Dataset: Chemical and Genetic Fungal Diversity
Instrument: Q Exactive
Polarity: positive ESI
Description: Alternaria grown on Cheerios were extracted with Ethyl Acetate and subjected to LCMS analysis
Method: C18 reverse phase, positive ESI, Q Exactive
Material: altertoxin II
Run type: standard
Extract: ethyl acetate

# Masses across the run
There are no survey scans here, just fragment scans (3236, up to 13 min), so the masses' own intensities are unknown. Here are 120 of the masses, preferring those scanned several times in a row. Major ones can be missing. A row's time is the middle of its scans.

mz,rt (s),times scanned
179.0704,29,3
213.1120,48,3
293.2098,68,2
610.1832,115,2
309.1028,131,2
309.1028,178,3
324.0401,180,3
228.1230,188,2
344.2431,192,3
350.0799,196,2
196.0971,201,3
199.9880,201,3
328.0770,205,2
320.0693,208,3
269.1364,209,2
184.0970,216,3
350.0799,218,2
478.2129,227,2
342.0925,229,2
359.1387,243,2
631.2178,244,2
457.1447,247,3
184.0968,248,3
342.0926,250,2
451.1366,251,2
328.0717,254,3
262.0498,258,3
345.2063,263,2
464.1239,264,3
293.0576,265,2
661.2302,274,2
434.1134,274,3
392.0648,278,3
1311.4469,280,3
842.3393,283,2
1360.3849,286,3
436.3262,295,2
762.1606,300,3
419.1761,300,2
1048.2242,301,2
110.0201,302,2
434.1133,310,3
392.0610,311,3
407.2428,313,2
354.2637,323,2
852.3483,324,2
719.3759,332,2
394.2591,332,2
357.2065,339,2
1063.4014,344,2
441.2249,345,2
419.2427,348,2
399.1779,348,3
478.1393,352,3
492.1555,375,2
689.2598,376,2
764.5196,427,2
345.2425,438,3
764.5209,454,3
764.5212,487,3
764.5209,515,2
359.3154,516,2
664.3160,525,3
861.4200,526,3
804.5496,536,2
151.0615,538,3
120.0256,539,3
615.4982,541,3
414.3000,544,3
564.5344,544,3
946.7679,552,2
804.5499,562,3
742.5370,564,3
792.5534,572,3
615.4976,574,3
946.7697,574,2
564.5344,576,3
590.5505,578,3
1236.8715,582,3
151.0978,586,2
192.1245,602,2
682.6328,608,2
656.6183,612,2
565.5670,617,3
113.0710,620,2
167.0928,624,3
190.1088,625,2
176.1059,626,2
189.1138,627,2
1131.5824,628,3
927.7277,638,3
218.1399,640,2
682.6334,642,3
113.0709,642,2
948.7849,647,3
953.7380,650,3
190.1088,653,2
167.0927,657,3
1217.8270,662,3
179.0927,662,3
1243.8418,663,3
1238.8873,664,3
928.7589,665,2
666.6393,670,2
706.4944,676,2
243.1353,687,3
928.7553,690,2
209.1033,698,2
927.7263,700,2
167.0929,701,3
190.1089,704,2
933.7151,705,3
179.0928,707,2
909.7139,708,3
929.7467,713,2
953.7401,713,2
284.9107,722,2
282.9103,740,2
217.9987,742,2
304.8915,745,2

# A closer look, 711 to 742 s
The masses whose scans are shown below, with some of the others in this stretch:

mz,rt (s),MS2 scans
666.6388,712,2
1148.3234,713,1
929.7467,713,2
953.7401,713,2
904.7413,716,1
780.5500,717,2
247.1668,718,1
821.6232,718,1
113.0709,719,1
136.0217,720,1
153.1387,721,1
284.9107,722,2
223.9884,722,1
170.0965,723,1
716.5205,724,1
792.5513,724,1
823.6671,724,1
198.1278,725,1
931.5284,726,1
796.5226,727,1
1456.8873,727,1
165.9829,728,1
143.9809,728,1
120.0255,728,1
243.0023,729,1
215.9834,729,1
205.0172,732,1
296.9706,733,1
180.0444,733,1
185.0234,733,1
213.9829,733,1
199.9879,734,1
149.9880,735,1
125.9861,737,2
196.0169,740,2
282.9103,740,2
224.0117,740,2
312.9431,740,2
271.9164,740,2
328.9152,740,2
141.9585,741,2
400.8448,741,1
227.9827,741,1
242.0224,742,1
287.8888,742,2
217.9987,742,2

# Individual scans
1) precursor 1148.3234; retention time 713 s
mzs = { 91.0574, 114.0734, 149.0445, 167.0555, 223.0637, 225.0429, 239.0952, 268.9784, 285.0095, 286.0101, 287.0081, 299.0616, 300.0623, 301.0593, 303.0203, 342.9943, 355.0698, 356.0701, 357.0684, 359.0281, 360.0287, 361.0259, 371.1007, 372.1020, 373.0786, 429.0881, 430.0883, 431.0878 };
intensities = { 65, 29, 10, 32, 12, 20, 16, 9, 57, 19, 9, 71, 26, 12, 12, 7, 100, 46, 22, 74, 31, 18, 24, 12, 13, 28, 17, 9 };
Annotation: Reads as siloxane background ion. (p = 0.95)

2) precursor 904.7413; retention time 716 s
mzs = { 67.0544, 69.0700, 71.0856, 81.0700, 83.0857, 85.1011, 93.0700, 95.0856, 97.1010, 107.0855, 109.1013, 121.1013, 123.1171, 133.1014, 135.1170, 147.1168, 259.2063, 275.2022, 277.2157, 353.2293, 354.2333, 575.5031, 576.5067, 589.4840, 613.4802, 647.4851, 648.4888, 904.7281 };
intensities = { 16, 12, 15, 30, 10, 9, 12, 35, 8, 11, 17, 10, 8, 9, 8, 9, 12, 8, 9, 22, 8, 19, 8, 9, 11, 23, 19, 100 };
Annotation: By mass alone: 147.1168 C11H15+, 135.1170 C10H15+, 133.1014 C10H13+, 123.1171 C9H15+, 121.1013 C9H13+, 109.1013 C8H13+, 107.0855 C8H11+, 97.1010 C7H13+, 95.0856 C7H11+, 93.0700 C7H9+, 85.1011 C6H13+, 83.0857 C6H11+, 81.0700 C6H9+, 71.0856 C5H11+, 69.0700 C5H9+, 67.0544 C5H7+.

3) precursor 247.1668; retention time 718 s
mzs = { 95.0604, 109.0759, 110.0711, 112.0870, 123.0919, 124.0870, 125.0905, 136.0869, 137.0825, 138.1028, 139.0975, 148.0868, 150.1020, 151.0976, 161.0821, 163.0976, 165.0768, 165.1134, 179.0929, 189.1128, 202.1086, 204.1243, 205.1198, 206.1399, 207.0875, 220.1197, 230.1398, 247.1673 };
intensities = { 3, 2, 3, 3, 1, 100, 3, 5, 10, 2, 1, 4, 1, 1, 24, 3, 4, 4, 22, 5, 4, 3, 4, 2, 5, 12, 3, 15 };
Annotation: Composition C12H19N6+; not identified further. (p = 0.97).
Peak formulas, by exact mass: m/z 247.1673 C12H19N6+ precursor | m/z 202.1086 C10H12N5+ (C2H7N lost) | m/z 189.1128 C10H13N4+ (C2H6N2 lost) | m/z 165.1134 C8H13N4+ (C4H6N2 lost) | m/z 161.0821 C8H9N4+ (C4H10N2 lost) | m/z 137.0825 C6H9N4+ | m/z 136.0869 C7H10N3+ | m/z 124.0870 C6H10N3+

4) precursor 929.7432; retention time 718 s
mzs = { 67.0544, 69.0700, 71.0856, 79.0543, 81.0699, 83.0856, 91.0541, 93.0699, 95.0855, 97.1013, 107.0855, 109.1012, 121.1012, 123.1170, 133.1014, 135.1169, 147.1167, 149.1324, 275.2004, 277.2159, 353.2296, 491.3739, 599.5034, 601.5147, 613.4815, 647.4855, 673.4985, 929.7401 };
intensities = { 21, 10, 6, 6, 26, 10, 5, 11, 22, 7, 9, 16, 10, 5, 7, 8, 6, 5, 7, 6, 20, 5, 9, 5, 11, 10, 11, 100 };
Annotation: By mass alone: 149.1324 C11H17+, 147.1167 C11H15+, 135.1169 C10H15+, 133.1014 C10H13+, 123.1170 C9H15+, 121.1012 C9H13+, 109.1012 C8H13+, 107.0855 C8H11+, 97.1013 C7H13+, 95.0855 C7H11+, 93.0699 C7H9+, 91.0541 C7H7+, 83.0856 C6H11+, 81.0699 C6H9+, 79.0543 C6H7+, 71.0856 C5H11+, 69.0700 C5H9+, 67.0544 C5H7+. Often a marker: 91.0541 (benzyl or tropylium); isomers are possible.

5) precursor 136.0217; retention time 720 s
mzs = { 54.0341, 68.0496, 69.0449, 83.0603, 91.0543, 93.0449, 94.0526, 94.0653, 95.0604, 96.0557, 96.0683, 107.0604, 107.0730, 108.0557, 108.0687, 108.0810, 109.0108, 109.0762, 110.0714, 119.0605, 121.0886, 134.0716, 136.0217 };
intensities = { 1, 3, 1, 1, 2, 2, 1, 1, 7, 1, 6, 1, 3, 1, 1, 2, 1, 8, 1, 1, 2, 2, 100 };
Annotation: Ion formula probably C7H6NS+. This spectrum alone may not be enough to confirm it.

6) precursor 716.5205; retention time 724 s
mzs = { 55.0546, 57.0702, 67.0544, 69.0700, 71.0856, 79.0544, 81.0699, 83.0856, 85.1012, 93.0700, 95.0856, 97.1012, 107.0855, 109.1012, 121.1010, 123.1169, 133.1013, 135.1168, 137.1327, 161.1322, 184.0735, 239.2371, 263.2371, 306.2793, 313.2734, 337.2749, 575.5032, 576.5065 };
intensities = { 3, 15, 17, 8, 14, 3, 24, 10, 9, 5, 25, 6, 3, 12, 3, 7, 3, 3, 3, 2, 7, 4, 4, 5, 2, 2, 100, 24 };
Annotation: Ion formula probably C39H75NO8P+. (p = 0.82). Likely class: Glycerophospholipids.
Peak formulas, by exact mass: m/z 575.5032 C37H67O4+ | m/z 306.2793 C20H36NO+ | m/z 239.2371 C16H31O+ | m/z 184.0735 C5H15NO4P+ | m/z 123.1169 C9H15+ | m/z 109.1012 C8H13+ | m/z 97.1012 C7H13+ | m/z 95.0856 C7H11+ | m/z 93.0700 C7H9+ | m/z 85.1012 C6H13+ | m/z 83.0856 C6H11+ | m/z 81.0699 C6H9+ | m/z 71.0856 C5H11+ | m/z 69.0700 C5H9+ | m/z 67.0544 C5H7+ | m/z 57.0702 C4H9+

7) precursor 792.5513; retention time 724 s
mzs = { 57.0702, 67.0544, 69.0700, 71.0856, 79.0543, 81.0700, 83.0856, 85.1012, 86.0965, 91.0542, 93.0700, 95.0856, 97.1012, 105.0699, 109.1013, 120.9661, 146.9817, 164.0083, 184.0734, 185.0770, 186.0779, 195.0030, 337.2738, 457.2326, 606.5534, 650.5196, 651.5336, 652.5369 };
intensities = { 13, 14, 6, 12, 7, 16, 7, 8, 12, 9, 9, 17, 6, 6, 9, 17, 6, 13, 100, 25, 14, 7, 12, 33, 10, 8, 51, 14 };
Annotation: Ion formula probably C45H79NO8P+. (p = 0.85). Likely class: Glycerophospholipids.
Peak formulas, by exact mass: m/z 337.2738 C21H37O3+ | m/z 184.0734 C5H15NO4P+ | m/z 109.1013 C8H13+ | m/z 105.0699 C8H9+ | m/z 97.1012 C7H13+ | m/z 95.0856 C7H11+ | m/z 93.0700 C7H9+ | m/z 91.0542 C7H7+ | m/z 86.0965 C5H12N+ | m/z 85.1012 C6H13+ | m/z 83.0856 C6H11+ | m/z 81.0700 C6H9+ | m/z 79.0543 C6H7+ | m/z 71.0856 C5H11+ | m/z 69.0700 C5H9+ | m/z 67.0544 C5H7+ | m/z 57.0702 C4H9+

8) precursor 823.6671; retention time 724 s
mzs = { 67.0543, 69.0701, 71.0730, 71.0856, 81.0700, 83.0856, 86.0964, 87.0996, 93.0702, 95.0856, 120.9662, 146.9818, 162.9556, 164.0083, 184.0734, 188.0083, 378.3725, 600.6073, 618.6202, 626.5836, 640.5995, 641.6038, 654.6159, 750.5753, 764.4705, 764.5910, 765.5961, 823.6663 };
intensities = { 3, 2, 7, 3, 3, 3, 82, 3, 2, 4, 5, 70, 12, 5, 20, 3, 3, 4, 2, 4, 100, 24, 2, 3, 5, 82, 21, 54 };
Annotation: [M+Na]+ of SM 41:1;O2, C46H93N2O6P. (p = 0.97).
Peak formulas, by exact mass: m/z 823.6663 C46H93N2NaO6P+ precursor | m/z 764.5910 C43H84NNaO6P+ (C3H9N lost) | m/z 640.5995 C41H79NNaO2+ | m/z 626.5836 C40H77NNaO2+ | m/z 164.0083 C2H8NNaO4P+ | m/z 146.9818 C2H5NaO4P+ | m/z 86.0964 C5H12N+

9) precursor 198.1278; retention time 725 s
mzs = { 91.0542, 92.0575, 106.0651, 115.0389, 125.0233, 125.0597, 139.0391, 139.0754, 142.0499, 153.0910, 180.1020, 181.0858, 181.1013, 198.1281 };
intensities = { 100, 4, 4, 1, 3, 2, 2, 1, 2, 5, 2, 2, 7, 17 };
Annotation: Composition C14H16N+; not identified further. (p = 1.00). Likely class: Benzene and substituted derivatives.
Peak formulas, by exact mass: m/z 198.1281 C14H16N+ precursor | m/z 181.1013 C14H13+ (NH3 lost) | m/z 106.0651 C7H8N+ (C7H8 lost) | m/z 91.0542 C7H7+

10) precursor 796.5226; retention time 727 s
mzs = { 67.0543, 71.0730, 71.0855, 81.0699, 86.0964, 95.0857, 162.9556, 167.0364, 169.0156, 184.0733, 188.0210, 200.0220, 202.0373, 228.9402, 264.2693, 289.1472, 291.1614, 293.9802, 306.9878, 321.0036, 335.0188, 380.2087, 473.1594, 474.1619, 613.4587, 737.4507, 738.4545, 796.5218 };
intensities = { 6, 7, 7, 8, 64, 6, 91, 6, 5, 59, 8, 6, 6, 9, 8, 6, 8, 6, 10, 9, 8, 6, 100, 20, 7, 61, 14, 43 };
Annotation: Neutral losses: C3H9N to 737.4507. By mass alone: 95.0857 C7H11+, 86.0964 C5H12N+, 81.0699 C6H9+, 71.0855 C5H11+, 67.0543 C5H7+.

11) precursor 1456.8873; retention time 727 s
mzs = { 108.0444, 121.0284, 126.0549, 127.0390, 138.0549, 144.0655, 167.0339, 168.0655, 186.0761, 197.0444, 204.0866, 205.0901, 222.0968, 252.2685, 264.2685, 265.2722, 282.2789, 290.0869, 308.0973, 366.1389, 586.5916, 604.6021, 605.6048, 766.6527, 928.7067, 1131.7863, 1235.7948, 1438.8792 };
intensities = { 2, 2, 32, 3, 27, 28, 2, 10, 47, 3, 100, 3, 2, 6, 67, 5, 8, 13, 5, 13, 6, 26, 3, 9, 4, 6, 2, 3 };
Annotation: [M+H]+ of C71H129N3O27; a weak lead is CCCCCCCCCCCCCC=CC(O)C(COC1OC(CO)C(OC2OC(CO)C(OC3OC(CO)C(O)C(O)C3NC(C)=O)C(OC3(C(=O)O)CC(O)C(NC(=O)CO)C(C(O)C(O)CO)O3)C2O)C(O)C1O)NC(=O)CCCCCCCCCCCCCCCCCCCCC or something close to it. (p = 0.52). Likely class: Sphingolipids.
Structure candidates for C71H129N3O27 [M+H]+, most likely first: 28% CCCCCCCCCCCCCC=CC(O)C(COC1OC(CO)C(OC2OC(CO)C(OC3OC(CO)C(O)C(O)C3NC(C)=O)C(OC3(C(=O)O)CC(O)C(NC(=O)CO)C(C(O)C(O)CO)O3)C2O)C(O)C1O)NC(=O)CCCCCCCCCCCCCCCCCCCCC | 72% not listed
Peak formulas, by exact mass: m/z 1131.7863 C60H111N2O17+ | m/z 366.1389 C14H24NO10+ | m/z 308.0973 C11H18NO9+ | m/z 290.0869 C11H16NO8+ | m/z 282.2789 C18H36NO+ | m/z 264.2685 C18H34N+ | m/z 252.2685 C17H34N+ | m/z 204.0866 C8H14NO5+ | m/z 186.0761 C8H12NO4+ | m/z 168.0655 C8H10NO3+ | m/z 144.0655 C6H10NO3+ | m/z 138.0549 C7H8NO2+ | m/z 126.0549 C6H8NO2+

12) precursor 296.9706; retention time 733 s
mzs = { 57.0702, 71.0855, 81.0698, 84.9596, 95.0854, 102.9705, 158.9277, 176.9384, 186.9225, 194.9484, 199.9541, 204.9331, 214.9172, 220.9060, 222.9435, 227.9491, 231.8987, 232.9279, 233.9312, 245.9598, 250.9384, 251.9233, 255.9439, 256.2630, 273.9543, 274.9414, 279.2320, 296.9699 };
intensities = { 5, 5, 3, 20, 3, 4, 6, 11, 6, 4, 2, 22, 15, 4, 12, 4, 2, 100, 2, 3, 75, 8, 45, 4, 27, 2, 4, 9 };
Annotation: Reads as inorganic or metal-containing ion. (p = 0.80)

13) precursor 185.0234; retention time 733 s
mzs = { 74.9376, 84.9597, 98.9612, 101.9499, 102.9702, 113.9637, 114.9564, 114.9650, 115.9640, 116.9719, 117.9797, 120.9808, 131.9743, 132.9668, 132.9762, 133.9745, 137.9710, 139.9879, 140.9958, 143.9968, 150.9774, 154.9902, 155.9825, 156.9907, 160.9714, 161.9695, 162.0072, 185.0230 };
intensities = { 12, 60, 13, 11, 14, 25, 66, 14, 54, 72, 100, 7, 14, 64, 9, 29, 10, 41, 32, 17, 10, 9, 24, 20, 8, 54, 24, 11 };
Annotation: Reads as inorganic or metal-containing ion. (p = 0.80)

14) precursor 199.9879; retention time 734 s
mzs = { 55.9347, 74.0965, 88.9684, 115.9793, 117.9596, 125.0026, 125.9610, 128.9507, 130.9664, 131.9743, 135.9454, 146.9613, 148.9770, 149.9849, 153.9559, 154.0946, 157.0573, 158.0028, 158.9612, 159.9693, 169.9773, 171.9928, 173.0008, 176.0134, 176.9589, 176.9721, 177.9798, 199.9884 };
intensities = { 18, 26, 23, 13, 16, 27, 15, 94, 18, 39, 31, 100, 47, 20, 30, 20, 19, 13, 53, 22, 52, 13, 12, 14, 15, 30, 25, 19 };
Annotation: Reads as inorganic or metal-containing ion. (p = 0.80)

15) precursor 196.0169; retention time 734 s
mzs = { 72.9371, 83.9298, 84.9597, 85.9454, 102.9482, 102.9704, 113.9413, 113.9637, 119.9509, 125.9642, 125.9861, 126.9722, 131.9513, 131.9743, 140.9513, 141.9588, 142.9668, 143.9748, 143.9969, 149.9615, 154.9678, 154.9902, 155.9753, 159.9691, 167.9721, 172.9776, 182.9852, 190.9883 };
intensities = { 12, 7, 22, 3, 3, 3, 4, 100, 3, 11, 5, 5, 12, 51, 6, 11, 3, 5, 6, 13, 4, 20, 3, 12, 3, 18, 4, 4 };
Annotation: Reads as inorganic or metal-containing ion. (p = 0.80)

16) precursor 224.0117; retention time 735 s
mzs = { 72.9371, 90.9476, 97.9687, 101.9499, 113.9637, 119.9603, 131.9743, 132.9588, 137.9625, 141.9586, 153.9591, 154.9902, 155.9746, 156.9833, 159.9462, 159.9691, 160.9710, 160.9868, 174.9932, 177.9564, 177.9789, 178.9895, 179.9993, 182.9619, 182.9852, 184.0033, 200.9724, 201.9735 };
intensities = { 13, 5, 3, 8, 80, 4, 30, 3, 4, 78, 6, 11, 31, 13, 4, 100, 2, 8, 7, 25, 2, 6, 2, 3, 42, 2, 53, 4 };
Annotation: Reads as inorganic or metal-containing ion. (p = 0.80)

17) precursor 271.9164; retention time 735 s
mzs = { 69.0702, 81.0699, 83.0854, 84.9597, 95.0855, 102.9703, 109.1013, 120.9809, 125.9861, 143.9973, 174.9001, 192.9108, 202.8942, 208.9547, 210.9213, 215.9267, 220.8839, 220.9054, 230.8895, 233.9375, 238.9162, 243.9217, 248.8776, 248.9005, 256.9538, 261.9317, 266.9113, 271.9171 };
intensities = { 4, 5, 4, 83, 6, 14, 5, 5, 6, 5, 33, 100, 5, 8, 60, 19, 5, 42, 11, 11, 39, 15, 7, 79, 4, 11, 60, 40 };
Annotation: Reads as inorganic or metal-containing ion. (p = 0.80)

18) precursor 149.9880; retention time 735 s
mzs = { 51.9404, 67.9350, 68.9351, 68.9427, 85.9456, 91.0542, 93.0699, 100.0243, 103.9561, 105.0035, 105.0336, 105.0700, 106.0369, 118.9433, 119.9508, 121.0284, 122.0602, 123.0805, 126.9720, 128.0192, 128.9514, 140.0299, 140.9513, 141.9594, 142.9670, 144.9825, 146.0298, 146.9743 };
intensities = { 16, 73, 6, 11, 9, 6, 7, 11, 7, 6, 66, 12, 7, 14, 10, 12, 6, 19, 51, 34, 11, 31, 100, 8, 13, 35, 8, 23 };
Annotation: Reads as inorganic or metal-containing ion. This scan alone may not settle the call. (p = 0.78)

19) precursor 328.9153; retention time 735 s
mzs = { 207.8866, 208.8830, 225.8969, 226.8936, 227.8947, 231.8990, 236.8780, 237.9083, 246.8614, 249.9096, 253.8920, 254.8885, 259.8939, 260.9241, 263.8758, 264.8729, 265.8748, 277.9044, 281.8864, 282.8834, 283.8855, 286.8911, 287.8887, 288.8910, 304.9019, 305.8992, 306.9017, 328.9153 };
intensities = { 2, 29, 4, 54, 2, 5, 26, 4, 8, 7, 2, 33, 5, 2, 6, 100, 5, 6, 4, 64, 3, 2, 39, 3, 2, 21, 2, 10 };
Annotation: Reads as inorganic or metal-containing ion. (p = 0.80)

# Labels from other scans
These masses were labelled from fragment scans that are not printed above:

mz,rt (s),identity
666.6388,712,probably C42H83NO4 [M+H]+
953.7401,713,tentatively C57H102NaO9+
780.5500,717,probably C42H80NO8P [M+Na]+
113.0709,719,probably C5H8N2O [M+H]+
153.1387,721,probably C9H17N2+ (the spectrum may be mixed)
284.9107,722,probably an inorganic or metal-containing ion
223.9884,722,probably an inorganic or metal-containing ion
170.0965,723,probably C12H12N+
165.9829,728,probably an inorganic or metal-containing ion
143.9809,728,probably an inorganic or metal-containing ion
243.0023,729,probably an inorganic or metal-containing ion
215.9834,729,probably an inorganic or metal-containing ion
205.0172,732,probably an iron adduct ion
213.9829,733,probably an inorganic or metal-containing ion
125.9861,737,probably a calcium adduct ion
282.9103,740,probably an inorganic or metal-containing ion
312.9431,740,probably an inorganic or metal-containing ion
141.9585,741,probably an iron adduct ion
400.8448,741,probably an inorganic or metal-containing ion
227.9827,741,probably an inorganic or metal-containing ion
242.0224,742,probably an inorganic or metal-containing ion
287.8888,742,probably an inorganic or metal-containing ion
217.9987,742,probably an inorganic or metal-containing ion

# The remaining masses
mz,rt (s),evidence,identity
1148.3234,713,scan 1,probably a siloxane background ion
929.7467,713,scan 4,unknown
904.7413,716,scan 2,unknown
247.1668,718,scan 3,C12H19N6+
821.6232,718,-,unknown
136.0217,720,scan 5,tentatively C7H6NS+
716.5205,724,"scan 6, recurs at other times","tentatively C39H75NO8P+ (perhaps background, or a peak's tail)"
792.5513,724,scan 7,tentatively C45H79NO8P+
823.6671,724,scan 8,"SM 41:1;O2, C46H93N2O6P [M+Na]+"
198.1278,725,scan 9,C14H16N+
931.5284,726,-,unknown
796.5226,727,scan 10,unknown
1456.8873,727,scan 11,"tentatively CCCCCCCCCCCCCC=CC(O)C(COC1OC(CO)C(OC2OC(CO)C(OC3OC(CO)C(O)C(O)C3NC(C)=O)C(OC3(C(=O)O)CC(O)C(NC(=O)CO)C(C(O)C(O)CO)O3)C2O)C(O)C1O)NC(=O)CCCCCCCCCCCCCCCCCCCCC or an isomer, C71H129N3O27 [M+H]+"
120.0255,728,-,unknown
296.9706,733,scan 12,probably an inorganic or metal-containing ion
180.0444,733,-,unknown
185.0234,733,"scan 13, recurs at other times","probably an inorganic or metal-containing ion (perhaps background, or a peak's tail)"
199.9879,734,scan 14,probably an inorganic or metal-containing ion
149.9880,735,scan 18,probably an inorganic or metal-containing ion
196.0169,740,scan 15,probably an inorganic or metal-containing ion
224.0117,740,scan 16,probably an inorganic or metal-containing ion
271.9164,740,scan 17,probably an inorganic or metal-containing ion
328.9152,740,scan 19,probably an inorganic or metal-containing ion